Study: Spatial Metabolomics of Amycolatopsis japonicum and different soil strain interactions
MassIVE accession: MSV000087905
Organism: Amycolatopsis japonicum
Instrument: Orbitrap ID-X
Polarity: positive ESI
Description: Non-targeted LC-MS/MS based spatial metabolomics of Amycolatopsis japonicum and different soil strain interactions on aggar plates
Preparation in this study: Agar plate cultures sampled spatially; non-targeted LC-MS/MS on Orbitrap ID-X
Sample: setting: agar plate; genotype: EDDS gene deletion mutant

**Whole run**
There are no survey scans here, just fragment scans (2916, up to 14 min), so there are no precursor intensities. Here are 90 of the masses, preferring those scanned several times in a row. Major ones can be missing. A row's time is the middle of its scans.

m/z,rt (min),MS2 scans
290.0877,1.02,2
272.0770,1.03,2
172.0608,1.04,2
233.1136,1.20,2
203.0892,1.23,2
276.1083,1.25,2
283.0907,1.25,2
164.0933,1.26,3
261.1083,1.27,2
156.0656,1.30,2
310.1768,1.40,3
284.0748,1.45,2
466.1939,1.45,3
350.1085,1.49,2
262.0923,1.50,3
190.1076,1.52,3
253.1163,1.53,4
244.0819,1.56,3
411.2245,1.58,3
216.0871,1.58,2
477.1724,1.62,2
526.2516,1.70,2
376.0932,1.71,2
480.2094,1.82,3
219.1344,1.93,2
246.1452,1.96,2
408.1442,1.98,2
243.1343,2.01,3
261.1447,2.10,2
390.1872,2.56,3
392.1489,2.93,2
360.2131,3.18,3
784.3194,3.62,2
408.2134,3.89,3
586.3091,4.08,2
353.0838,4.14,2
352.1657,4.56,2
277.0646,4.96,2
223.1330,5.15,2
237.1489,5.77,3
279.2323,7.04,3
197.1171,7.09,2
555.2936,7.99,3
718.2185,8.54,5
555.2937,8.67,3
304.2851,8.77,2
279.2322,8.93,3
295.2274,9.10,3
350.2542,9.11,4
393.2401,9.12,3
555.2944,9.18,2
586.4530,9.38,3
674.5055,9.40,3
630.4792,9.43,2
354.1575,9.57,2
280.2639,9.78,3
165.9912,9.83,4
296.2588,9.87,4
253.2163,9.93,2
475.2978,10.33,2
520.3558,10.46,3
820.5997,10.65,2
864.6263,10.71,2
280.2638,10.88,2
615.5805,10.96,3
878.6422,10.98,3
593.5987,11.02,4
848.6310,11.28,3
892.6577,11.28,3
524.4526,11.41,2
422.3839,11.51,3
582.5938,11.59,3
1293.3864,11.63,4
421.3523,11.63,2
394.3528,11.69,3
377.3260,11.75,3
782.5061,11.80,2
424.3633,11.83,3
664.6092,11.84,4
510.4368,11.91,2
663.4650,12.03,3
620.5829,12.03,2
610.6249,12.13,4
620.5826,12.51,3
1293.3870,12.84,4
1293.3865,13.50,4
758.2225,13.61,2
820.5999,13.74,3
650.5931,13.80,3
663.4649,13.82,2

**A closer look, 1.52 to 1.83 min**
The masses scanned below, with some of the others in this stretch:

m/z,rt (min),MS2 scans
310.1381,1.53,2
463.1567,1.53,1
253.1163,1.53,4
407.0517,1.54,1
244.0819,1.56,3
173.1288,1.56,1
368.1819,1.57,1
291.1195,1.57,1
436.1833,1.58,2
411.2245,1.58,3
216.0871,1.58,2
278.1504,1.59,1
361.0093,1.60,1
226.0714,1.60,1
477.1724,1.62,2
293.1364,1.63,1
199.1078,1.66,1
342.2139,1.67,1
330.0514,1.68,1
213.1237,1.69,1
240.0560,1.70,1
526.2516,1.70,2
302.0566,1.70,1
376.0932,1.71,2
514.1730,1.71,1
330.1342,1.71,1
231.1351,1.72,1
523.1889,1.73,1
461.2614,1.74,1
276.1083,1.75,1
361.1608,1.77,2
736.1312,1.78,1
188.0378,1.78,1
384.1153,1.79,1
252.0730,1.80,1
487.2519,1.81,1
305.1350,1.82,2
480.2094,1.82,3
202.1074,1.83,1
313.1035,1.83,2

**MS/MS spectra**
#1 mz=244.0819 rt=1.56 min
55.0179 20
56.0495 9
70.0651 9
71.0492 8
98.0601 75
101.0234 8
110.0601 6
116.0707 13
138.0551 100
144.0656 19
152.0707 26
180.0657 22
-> [M+H-H2O]+ of C10H15NO7; best candidate, uncertain: 2-(3-carboxypropanoylamino)hexanedioic acid, O=C(O)CCCC(NC(=O)CCC(=O)O)C(=O)O. (p = 0.60). Class: Carboxylic acids and derivatives.
Possible structures (probability):
2-(3-carboxypropanoylamino)hexanedioic acid, O=C(O)CCCC(NC(=O)CCC(=O)O)C(=O)O as [M+H-H2O]+: 0.60
2-(2,5-dioxopyrrolidin-1-yl)hexanedioic acid, O=C(O)CCCC(C(=O)O)N1C(=O)CCC1=O as [M+H]+: 0.04
none of these: 0.36
Peak assignments:
m/z 180.0657 C9H10NO3+ (CH2O2 + H2O lost)
m/z 152.0707 C8H10NO2+ (C2H4O4 lost)
m/z 144.0656 C6H10NO3+
m/z 138.0551 C7H8NO2+
m/z 116.0707 C5H10NO2+
m/z 110.0601 C6H8NO+
m/z 101.0234 C4H5O3+
m/z 98.0601 C5H8NO+
m/z 71.0492 C4H7O+
m/z 70.0651 C4H8N+
m/z 56.0495 C3H6N+
m/z 55.0179 C3H3O+

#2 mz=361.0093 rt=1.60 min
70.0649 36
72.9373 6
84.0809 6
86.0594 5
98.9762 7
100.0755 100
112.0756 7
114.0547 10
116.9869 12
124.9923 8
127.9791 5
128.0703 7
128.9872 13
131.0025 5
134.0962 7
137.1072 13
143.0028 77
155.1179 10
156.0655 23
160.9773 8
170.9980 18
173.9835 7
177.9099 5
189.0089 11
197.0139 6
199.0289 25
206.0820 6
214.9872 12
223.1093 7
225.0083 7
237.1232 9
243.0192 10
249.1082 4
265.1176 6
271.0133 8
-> Small ions: 156.0655 C7H10NO3+, 155.1179 C8H15N2O+, 137.1072 C8H13N2+, 134.0962 C9H12N+, 128.0703 C6H10NO2+, 114.0547 C5H8NO2+, 112.0756 C6H10NO+, 100.0755 C5H10NO+, 86.0594 C4H8NO+, 84.0809 C5H10N+, 70.0649 C4H8N+. Possible markers: 70.0649 (proline immonium). No confident formula. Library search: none.

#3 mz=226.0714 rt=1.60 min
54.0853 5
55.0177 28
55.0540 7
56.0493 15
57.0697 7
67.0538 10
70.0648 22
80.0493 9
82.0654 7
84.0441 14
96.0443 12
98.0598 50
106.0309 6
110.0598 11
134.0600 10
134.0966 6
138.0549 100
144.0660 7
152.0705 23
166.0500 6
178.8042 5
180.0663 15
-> Appears at about the same time as scan 1, and the two masses fit one molecule, C10H15NO7, as [M+H-H2O]+ there and [M+H-2H2O]+ here. That would make the ion C10H12NO5+.
Possible structures (probability):
2-(2,5-dioxopyrrolidin-1-yl)hexanedioic acid, O=C(O)CCCC(C(=O)O)N1C(=O)CCC1=O as [M+H-H2O]+: 0.15
2-(3-carboxypropanoylamino)hexanedioic acid, O=C(O)CCCC(NC(=O)CCC(=O)O)C(=O)O as [M+H-2H2O]+: 0.07
none of these: 0.78
Peak assignments:
m/z 180.0663 C9H10NO3+ (CH2O2 lost)
m/z 166.0500 C8H8NO3+ (C2H4O2 lost)
m/z 152.0705 C8H10NO2+ (C2H2O3 lost)
m/z 144.0660 C6H10NO3+ (C4H2O2 lost)
m/z 138.0549 C7H8NO2+ (C3H4O3 lost)
m/z 134.0600 C8H8NO+ (C2H4O4 lost)
m/z 110.0598 C6H8NO+
m/z 98.0598 C5H8NO+
m/z 96.0443 C5H6NO+
m/z 84.0441 C4H6NO+
m/z 82.0654 C5H8N+
m/z 80.0493 C5H6N+
m/z 70.0648 C4H8N+
m/z 67.0538 C5H7+
m/z 57.0697 C4H9+
m/z 56.0493 C3H6N+
m/z 55.0540 C4H7+
m/z 55.0177 C3H3O+

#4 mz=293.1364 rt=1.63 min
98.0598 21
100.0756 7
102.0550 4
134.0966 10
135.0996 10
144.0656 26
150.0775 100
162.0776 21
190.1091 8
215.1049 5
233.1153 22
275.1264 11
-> Neutral losses: H2O to 275.1264, C2H4O2 to 233.1153. Small ions: 162.0776 C7H8N5+, 150.0775 C6H8N5+, 144.0656 C6H10NO3+, 134.0966 C9H12N+, 100.0756 C5H10NO+, 98.0598 C5H8NO+. Ranked ion formulas (unconfirmed): C12H17N6O3+ 0.22. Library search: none.

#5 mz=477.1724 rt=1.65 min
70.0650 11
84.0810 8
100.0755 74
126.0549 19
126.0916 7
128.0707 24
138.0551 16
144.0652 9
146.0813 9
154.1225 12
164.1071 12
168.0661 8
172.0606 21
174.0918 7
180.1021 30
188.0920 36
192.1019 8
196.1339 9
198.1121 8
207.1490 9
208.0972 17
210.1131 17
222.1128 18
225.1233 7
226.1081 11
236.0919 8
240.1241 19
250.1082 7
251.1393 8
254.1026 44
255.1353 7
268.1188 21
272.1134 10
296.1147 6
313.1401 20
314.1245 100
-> C19H29N2O12+; most likely C19H32N2O14 as [M+H-2H2O]+. No structure assigned. (p = 0.73). Class: Organooxygen compounds. This scan alone may not settle the call.
Possible structures for C19H32N2O14 [M+H-2H2O]+ (probability):
alpha-Neup5Ac-(2->6)-Glcp, CC(=O)NC1C(O)OC(COC2(C(=O)O)CC(O)C(NC(C)=O)C(C(O)C(O)CO)O2)C(O)C1O: 0.33
CC(=O)NC1C(OC2CC(O)(C(=O)O)OC(C(O)C(O)CO)C2NC(C)=O)OC(CO)C(O)C1O: 0.06
CC(=O)NC(C=O)C(OC(=O)C1(O)CC(O)C(NC(C)=O)C(C(O)C(O)CO)O1)C(O)C(O)CO: 0.04
CC(=O)NC1C(OC2(C(=O)O)CC(O)C(NC(C)=O)C(C(O)C(O)CO)O2)OC(CO)C(O)C1O: 0.03
Neu5Ac-(alpha-2->3)-GalpNAc, CC(=O)NC1C(O)CC(OC2C(O)C(CO)OC(O)C2NC(C)=O)(C(=O)O)OC1C(O)C(O)CO: 0.03
none of these: 0.51
Peak assignments:
m/z 314.1245 C17H18N2O4+•
m/z 313.1401 C14H21N2O6+
m/z 272.1134 C12H18NO6+
m/z 268.1188 C13H18NO5+
m/z 254.1026 C12H16NO5+
m/z 251.1393 C13H19N2O3+
m/z 236.0919 C12H14NO4+
m/z 226.1081 C11H16NO4+
m/z 225.1233 C11H17N2O3+
m/z 222.1128 C12H16NO3+
m/z 210.1131 C11H16NO3+
m/z 208.0972 C11H14NO3+
m/z 207.1490 C12H19N2O+
m/z 198.1121 C10H16NO3+
m/z 196.1339 C11H18NO2+
m/z 192.1019 C11H14NO2+
m/z 188.0920 C8H14NO4+
m/z 180.1021 C10H14NO2+
m/z 174.0918 C11H12NO+
m/z 172.0606 C7H10NO4+
m/z 168.0661 C8H10NO3+
m/z 164.1071 C10H14NO+
m/z 154.1225 C9H16NO+
m/z 146.0813 C6H12NO3+
m/z 144.0652 C6H10NO3+
m/z 138.0551 C7H8NO2+
m/z 128.0707 C6H10NO2+
m/z 126.0916 C7H12NO+
m/z 126.0549 C6H8NO2+
m/z 100.0755 C5H10NO+
m/z 84.0810 C5H10N+
m/z 70.0650 C4H8N+

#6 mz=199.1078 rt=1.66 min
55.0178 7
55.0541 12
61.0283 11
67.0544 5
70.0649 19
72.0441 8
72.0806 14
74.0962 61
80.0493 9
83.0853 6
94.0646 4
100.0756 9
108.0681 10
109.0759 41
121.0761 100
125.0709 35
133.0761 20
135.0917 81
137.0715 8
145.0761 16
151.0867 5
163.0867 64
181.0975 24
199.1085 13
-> C9H15N2O3+; most likely C9H14N2O3 as [M+H]+. No structure assigned. (p = 0.86).
Possible structures for C9H14N2O3 [M+H]+ (probability):
2-Methyl-3-(2',3',4'-trihydroxybutyl)pyrazine, Cc1nccnc1CC(O)C(O)CO: 0.27
4-(6-methylpyrazin-2-yl)butane-1,2,3-triol, Cc1cncc(CC(O)C(O)CO)n1: 0.12
none of these: 0.61
Peak assignments:
m/z 199.1085 precursor
m/z 181.0975 C9H13N2O2+ (H2O lost)
m/z 163.0867 C9H11N2O+ (2 H2O lost)
m/z 151.0867 C8H11N2O+ (CH4O2 lost)
m/z 145.0761 C9H9N2+ (3 H2O lost)
m/z 137.0715 C7H9N2O+ (C2H6O2 lost)
m/z 135.0917 C8H11N2+ (CH2O2 + H2O lost)
m/z 133.0761 C8H9N2+
m/z 125.0709 C6H9N2O+ (C3H6O2 lost)
m/z 121.0761 C7H9N2+ (C2H6O3 lost)
m/z 109.0759 C6H9N2+ (C3H6O3 lost)
m/z 108.0681 C6H8N2+•
m/z 100.0756 C5H10NO+ (C4H5NO2 lost)
m/z 94.0646 C6H8N+
m/z 83.0853 C6H11+
m/z 80.0493 C5H6N+
m/z 74.0962 C4H12N+
m/z 72.0806 C4H10N+
m/z 72.0441 C3H6NO+
m/z 70.0649 C4H8N+
m/z 67.0544 C5H7+
m/z 61.0283 C2H5O2+
m/z 55.0541 C4H7+
m/z 55.0178 C3H3O+

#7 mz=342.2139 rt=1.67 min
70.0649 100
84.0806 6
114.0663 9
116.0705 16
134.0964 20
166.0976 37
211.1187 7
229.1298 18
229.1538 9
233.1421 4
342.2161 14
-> C15H28N5O4+; most likely C15H27N5O4 as [M+H]+. No structure assigned. (p = 0.89). Class: Carboxylic acids and derivatives.
Peak assignments:
m/z 342.2161 precursor
m/z 229.1538 C11H21N2O3+
m/z 229.1298 C9H17N4O3+
m/z 211.1187 C9H15N4O2+
m/z 166.0976 C8H12N3O+
m/z 134.0964 C9H12N+
m/z 116.0705 C5H10NO2+
m/z 114.0663 C4H8N3O+
m/z 84.0806 C5H10N+
m/z 70.0649 C4H8N+

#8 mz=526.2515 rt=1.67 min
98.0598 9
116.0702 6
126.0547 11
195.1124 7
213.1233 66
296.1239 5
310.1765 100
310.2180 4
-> C23H36N5O9+; most likely C23H35N5O9 as [M+H]+. No structure assigned. (p = 1.00). Class: Polypeptides.
Possible structures for C23H35N5O9 [M+H]+ (probability):
CC(O)C(NC(=O)C(N)CC(=O)O)C(=O)N1CCCC1C(=O)N1CCCC1C(=O)N1CCCC1C(=O)O (in silico): 0.07
NC(CCC(=O)O)C(=O)NC(CO)C(=O)N1CCCC1C(=O)N1CCCC1C(=O)N1CCCC1C(=O)O: 0.03
NC(CO)C(=O)NC(CCC(=O)O)C(=O)N1CCCC1C(=O)N1CCCC1C(=O)N1CCCC1C(=O)O (in silico): 0.03
none of these: 0.87
Peak assignments:
m/z 310.1765 C15H24N3O4+
m/z 296.1239 C13H18N3O5+
m/z 213.1233 C10H17N2O3+
m/z 195.1124 C10H15N2O2+
m/z 126.0547 C6H8NO2+
m/z 116.0702 C5H10NO2+
m/z 98.0598 C5H8NO+

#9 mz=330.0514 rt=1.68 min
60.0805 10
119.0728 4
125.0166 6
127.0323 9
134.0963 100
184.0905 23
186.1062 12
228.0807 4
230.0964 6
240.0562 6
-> Small ions: 60.0805 C3H10N+. No confident formula. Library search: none.

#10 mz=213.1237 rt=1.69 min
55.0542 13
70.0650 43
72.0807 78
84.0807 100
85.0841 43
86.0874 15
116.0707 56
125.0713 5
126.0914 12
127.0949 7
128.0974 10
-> C10H17N2O3+; most likely C10H16N2O3 as [M+H]+. No structure assigned. (p = 0.87). Class: Carboxylic acids and derivatives.
Peak assignments:
m/z 126.0914 C7H12NO+ (C3H5NO2 lost)
m/z 125.0713 C6H9N2O+ (C4H8O2 lost)
m/z 116.0707 C5H10NO2+ (C5H7NO lost)
m/z 84.0807 C5H10N+
m/z 72.0807 C4H10N+
m/z 70.0650 C4H8N+
m/z 55.0542 C4H7+

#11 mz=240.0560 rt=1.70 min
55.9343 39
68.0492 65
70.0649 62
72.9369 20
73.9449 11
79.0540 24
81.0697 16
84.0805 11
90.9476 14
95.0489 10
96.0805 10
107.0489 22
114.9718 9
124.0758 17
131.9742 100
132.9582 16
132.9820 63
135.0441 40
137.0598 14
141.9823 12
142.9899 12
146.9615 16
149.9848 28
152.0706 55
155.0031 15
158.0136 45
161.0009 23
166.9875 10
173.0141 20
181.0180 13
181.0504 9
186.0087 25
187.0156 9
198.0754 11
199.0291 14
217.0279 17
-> Reads as iron adduct ion (FeC9H16N2O2+). (p = 0.89)

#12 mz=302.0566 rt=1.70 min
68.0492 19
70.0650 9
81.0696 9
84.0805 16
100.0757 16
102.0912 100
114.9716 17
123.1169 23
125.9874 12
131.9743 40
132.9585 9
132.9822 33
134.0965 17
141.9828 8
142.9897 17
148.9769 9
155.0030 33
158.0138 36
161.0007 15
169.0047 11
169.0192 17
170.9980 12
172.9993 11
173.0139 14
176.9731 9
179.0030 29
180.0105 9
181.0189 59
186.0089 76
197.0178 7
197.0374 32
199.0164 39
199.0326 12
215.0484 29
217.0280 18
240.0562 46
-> Neutral losses: C5H7NO3 to 173.0139. Small ions: 100.0757 C5H10NO+, 84.0805 C5H10N+, 81.0696 C6H9+, 70.0650 C4H8N+, 68.0492 C4H6N+. Possible markers: 84.0805 (lysine or pipecolate immonium). No confident formula. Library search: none.

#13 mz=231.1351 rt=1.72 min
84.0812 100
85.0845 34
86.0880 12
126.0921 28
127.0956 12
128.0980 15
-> [M+H]+ of C10H18N2O4, probably N,N'-Diacetyl-lysine, CC(=O)NCCCCC(NC(C)=O)C(=O)O. (p = 0.75).
Possible structures for C10H18N2O4 [M+H]+ (probability):
N,N'-Diacetyl-lysine, CC(=O)NCCCCC(NC(C)=O)C(=O)O: 0.75
none of these: 0.25
Peak assignments:
m/z 126.0921 C7H12NO+
m/z 84.0812 C5H10N+

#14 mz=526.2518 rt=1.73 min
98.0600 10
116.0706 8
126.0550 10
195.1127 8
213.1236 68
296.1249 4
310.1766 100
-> C23H36N5O9+; most likely C23H35N5O9 as [M+H]+. No structure assigned. (p = 1.00). Class: Polypeptides.
Possible structures for C23H35N5O9 [M+H]+ (probability):
CC(O)C(NC(=O)C(N)CC(=O)O)C(=O)N1CCCC1C(=O)N1CCCC1C(=O)N1CCCC1C(=O)O (in silico): 0.07
NC(CCC(=O)O)C(=O)NC(CO)C(=O)N1CCCC1C(=O)N1CCCC1C(=O)N1CCCC1C(=O)O: 0.03
NC(CO)C(=O)NC(CCC(=O)O)C(=O)N1CCCC1C(=O)N1CCCC1C(=O)N1CCCC1C(=O)O (in silico): 0.03
none of these: 0.87
Peak assignments:
m/z 310.1766 C15H24N3O4+
m/z 213.1236 C10H17N2O3+
m/z 195.1127 C10H15N2O2+
m/z 126.0550 C6H8NO2+
m/z 116.0706 C5H10NO2+
m/z 98.0600 C5H8NO+

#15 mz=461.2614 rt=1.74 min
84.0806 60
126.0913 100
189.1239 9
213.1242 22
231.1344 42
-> Appears at about the same time as scan 13, and the two masses fit one molecule, C10H18N2O4, as [M+H]+ there and [2M+H]+ here. The ion is then C20H37N4O8+.
Peak assignments:
m/z 231.1344 C10H19N2O4+
m/z 213.1242 C10H17N2O3+
m/z 189.1239 C8H17N2O3+
m/z 126.0913 C7H12NO+
m/z 84.0806 C5H10N+

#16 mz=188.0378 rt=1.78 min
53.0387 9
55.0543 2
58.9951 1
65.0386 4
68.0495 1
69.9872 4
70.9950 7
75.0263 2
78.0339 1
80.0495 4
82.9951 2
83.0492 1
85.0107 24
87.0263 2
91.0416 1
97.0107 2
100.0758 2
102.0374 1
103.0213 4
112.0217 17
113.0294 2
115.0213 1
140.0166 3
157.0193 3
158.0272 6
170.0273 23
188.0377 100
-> C7H10NO3S+; most likely C7H9NO3S as [M+H]+. No structure assigned. (p = 0.99). Class: Azoles.
Possible structures for C7H9NO3S [M+H]+ (probability):
5-(2-hydroxyethyl)-4-methyl-1,3-thiazole-2-carboxylic acid, Cc1nc(C(=O)O)sc1CCO: 0.20
none of these: 0.80
Peak assignments:
m/z 188.0377 precursor
m/z 170.0273 C7H8NO2S+ (H2O lost)
m/z 158.0272 C6H8NO2S+ (CH2O lost)
m/z 157.0193 C6H7NO2S+•
m/z 140.0166 C6H6NOS+ (CH4O2 lost)
m/z 115.0213 C5H7OS+ (C2H3NO2 lost)
m/z 112.0217 C5H6NS+ (C2H4O3 lost)
m/z 103.0213 C4H7OS+ (C3H3NO2 lost)
m/z 102.0374 C4H8NS+ (C3H2O3 lost)
m/z 100.0758 C5H10NO+ (C2O2S lost)
m/z 97.0107 C5H5S+ (C2H5NO3 lost)
m/z 87.0263 C4H7S+
m/z 85.0107 C4H5S+
m/z 83.0492 C5H7O+
m/z 82.9951 C4H3S+
m/z 80.0495 C5H6N+
m/z 78.0339 C5H4N+
m/z 75.0263 C3H7S+
m/z 70.9950 C3H3S+
m/z 68.0495 C4H6N+
m/z 65.0386 C5H5+
m/z 58.9951 C2H3S+
m/z 55.0543 C4H7+
m/z 53.0387 C4H5+

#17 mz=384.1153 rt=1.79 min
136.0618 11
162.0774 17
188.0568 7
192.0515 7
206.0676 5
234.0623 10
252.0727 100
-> Level 2: S-N6-succinyladenosine | C14H17N5O8 | [M+H]+ | O=C(O)CC(Nc1ncnc2c1ncn2C1OC(CO)C(O)C1O)C(=O)O. Belongs to Purine nucleosides.
Peak assignments:
m/z 252.0727 C9H10N5O4+
m/z 234.0623 C9H8N5O3+
m/z 206.0676 C8H8N5O2+
m/z 192.0515 C7H6N5O2+
m/z 188.0568 C8H6N5O+
m/z 162.0774 C7H8N5+
m/z 136.0618 C5H6N5+ protonated adenine

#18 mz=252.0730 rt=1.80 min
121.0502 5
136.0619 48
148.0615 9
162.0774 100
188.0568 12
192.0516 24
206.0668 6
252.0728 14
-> Ion formula C9H10N5O4+; adduct and structure open. (p = 1.00). Class: Carboxylic acids and derivatives.
Peak assignments:
m/z 252.0728 precursor
m/z 206.0668 C8H8N5O2+ (CH2O2 lost)
m/z 192.0516 C7H6N5O2+ (C2H4O2 lost)
m/z 188.0568 C8H6N5O+ (CH2O2 + H2O lost)
m/z 162.0774 C7H8N5+ (C2H2O4 lost)
m/z 148.0615 C6H6N5+
m/z 136.0619 C5H6N5+

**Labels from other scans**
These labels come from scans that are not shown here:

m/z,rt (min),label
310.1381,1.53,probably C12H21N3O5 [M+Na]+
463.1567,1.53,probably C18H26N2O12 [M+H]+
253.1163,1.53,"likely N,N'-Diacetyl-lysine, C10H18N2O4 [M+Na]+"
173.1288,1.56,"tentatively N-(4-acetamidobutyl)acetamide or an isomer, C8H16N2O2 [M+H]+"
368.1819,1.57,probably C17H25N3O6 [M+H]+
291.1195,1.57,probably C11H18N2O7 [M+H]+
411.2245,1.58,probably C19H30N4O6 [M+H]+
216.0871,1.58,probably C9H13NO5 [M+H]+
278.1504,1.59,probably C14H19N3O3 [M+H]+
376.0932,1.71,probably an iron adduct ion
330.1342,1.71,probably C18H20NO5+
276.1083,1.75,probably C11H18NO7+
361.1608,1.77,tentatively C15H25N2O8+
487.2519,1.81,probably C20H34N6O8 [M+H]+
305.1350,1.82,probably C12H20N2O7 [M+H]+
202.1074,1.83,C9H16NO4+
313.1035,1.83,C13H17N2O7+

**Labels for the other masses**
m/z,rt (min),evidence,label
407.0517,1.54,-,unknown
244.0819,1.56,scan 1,"tentatively 2-(3-carboxypropanoylamino)hexanedioic acid, C10H15NO7 [M+H-H2O]+"
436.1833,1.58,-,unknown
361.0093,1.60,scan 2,unknown
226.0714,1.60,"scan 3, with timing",probably [M+H-2H2O]+ of the molecule that gives 244.0819 (tentatively 2-(3-carboxypropanoylamino)hexanedioic acid)
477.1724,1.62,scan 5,probably C19H32N2O14 [M+H-2H2O]+
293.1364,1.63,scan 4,unknown
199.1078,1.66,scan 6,probably C9H14N2O3 [M+H]+
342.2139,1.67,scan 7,probably C15H27N5O4 [M+H]+
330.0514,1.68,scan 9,unknown
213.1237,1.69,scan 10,probably C10H16N2O3 [M+H]+
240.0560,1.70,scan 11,probably an iron adduct ion
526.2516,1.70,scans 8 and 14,probably C23H35N5O9 [M+H]+
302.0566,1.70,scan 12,unknown
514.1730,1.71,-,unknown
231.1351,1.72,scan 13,"likely N,N'-Diacetyl-lysine, C10H18N2O4 [M+H]+"
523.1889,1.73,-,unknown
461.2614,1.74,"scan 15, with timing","probably [2M+H]+ of the molecule that gives 231.1351 (likely N,N'-Diacetyl-lysine)"
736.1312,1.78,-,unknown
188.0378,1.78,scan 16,probably C7H9NO3S [M+H]+
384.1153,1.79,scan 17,"putatively S-N6-succinyladenosine, C14H17N5O8 [M+H]+"
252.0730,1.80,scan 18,C9H10N5O4+
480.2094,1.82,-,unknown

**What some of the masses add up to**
- At 1.56 min, 2 masses probably come from one molecule, tentatively 2-(3-carboxypropanoylamino)hexanedioic acid (C10H15NO7): 244.0819 [M+H-H2O]+ and 226.0714 [M+H-2H2O]+.
- At 1.72 min, 2 masses probably come from one molecule, likely N,N'-Diacetyl-lysine (C10H18N2O4): 231.1351 [M+H]+ and 461.2614 [2M+H]+.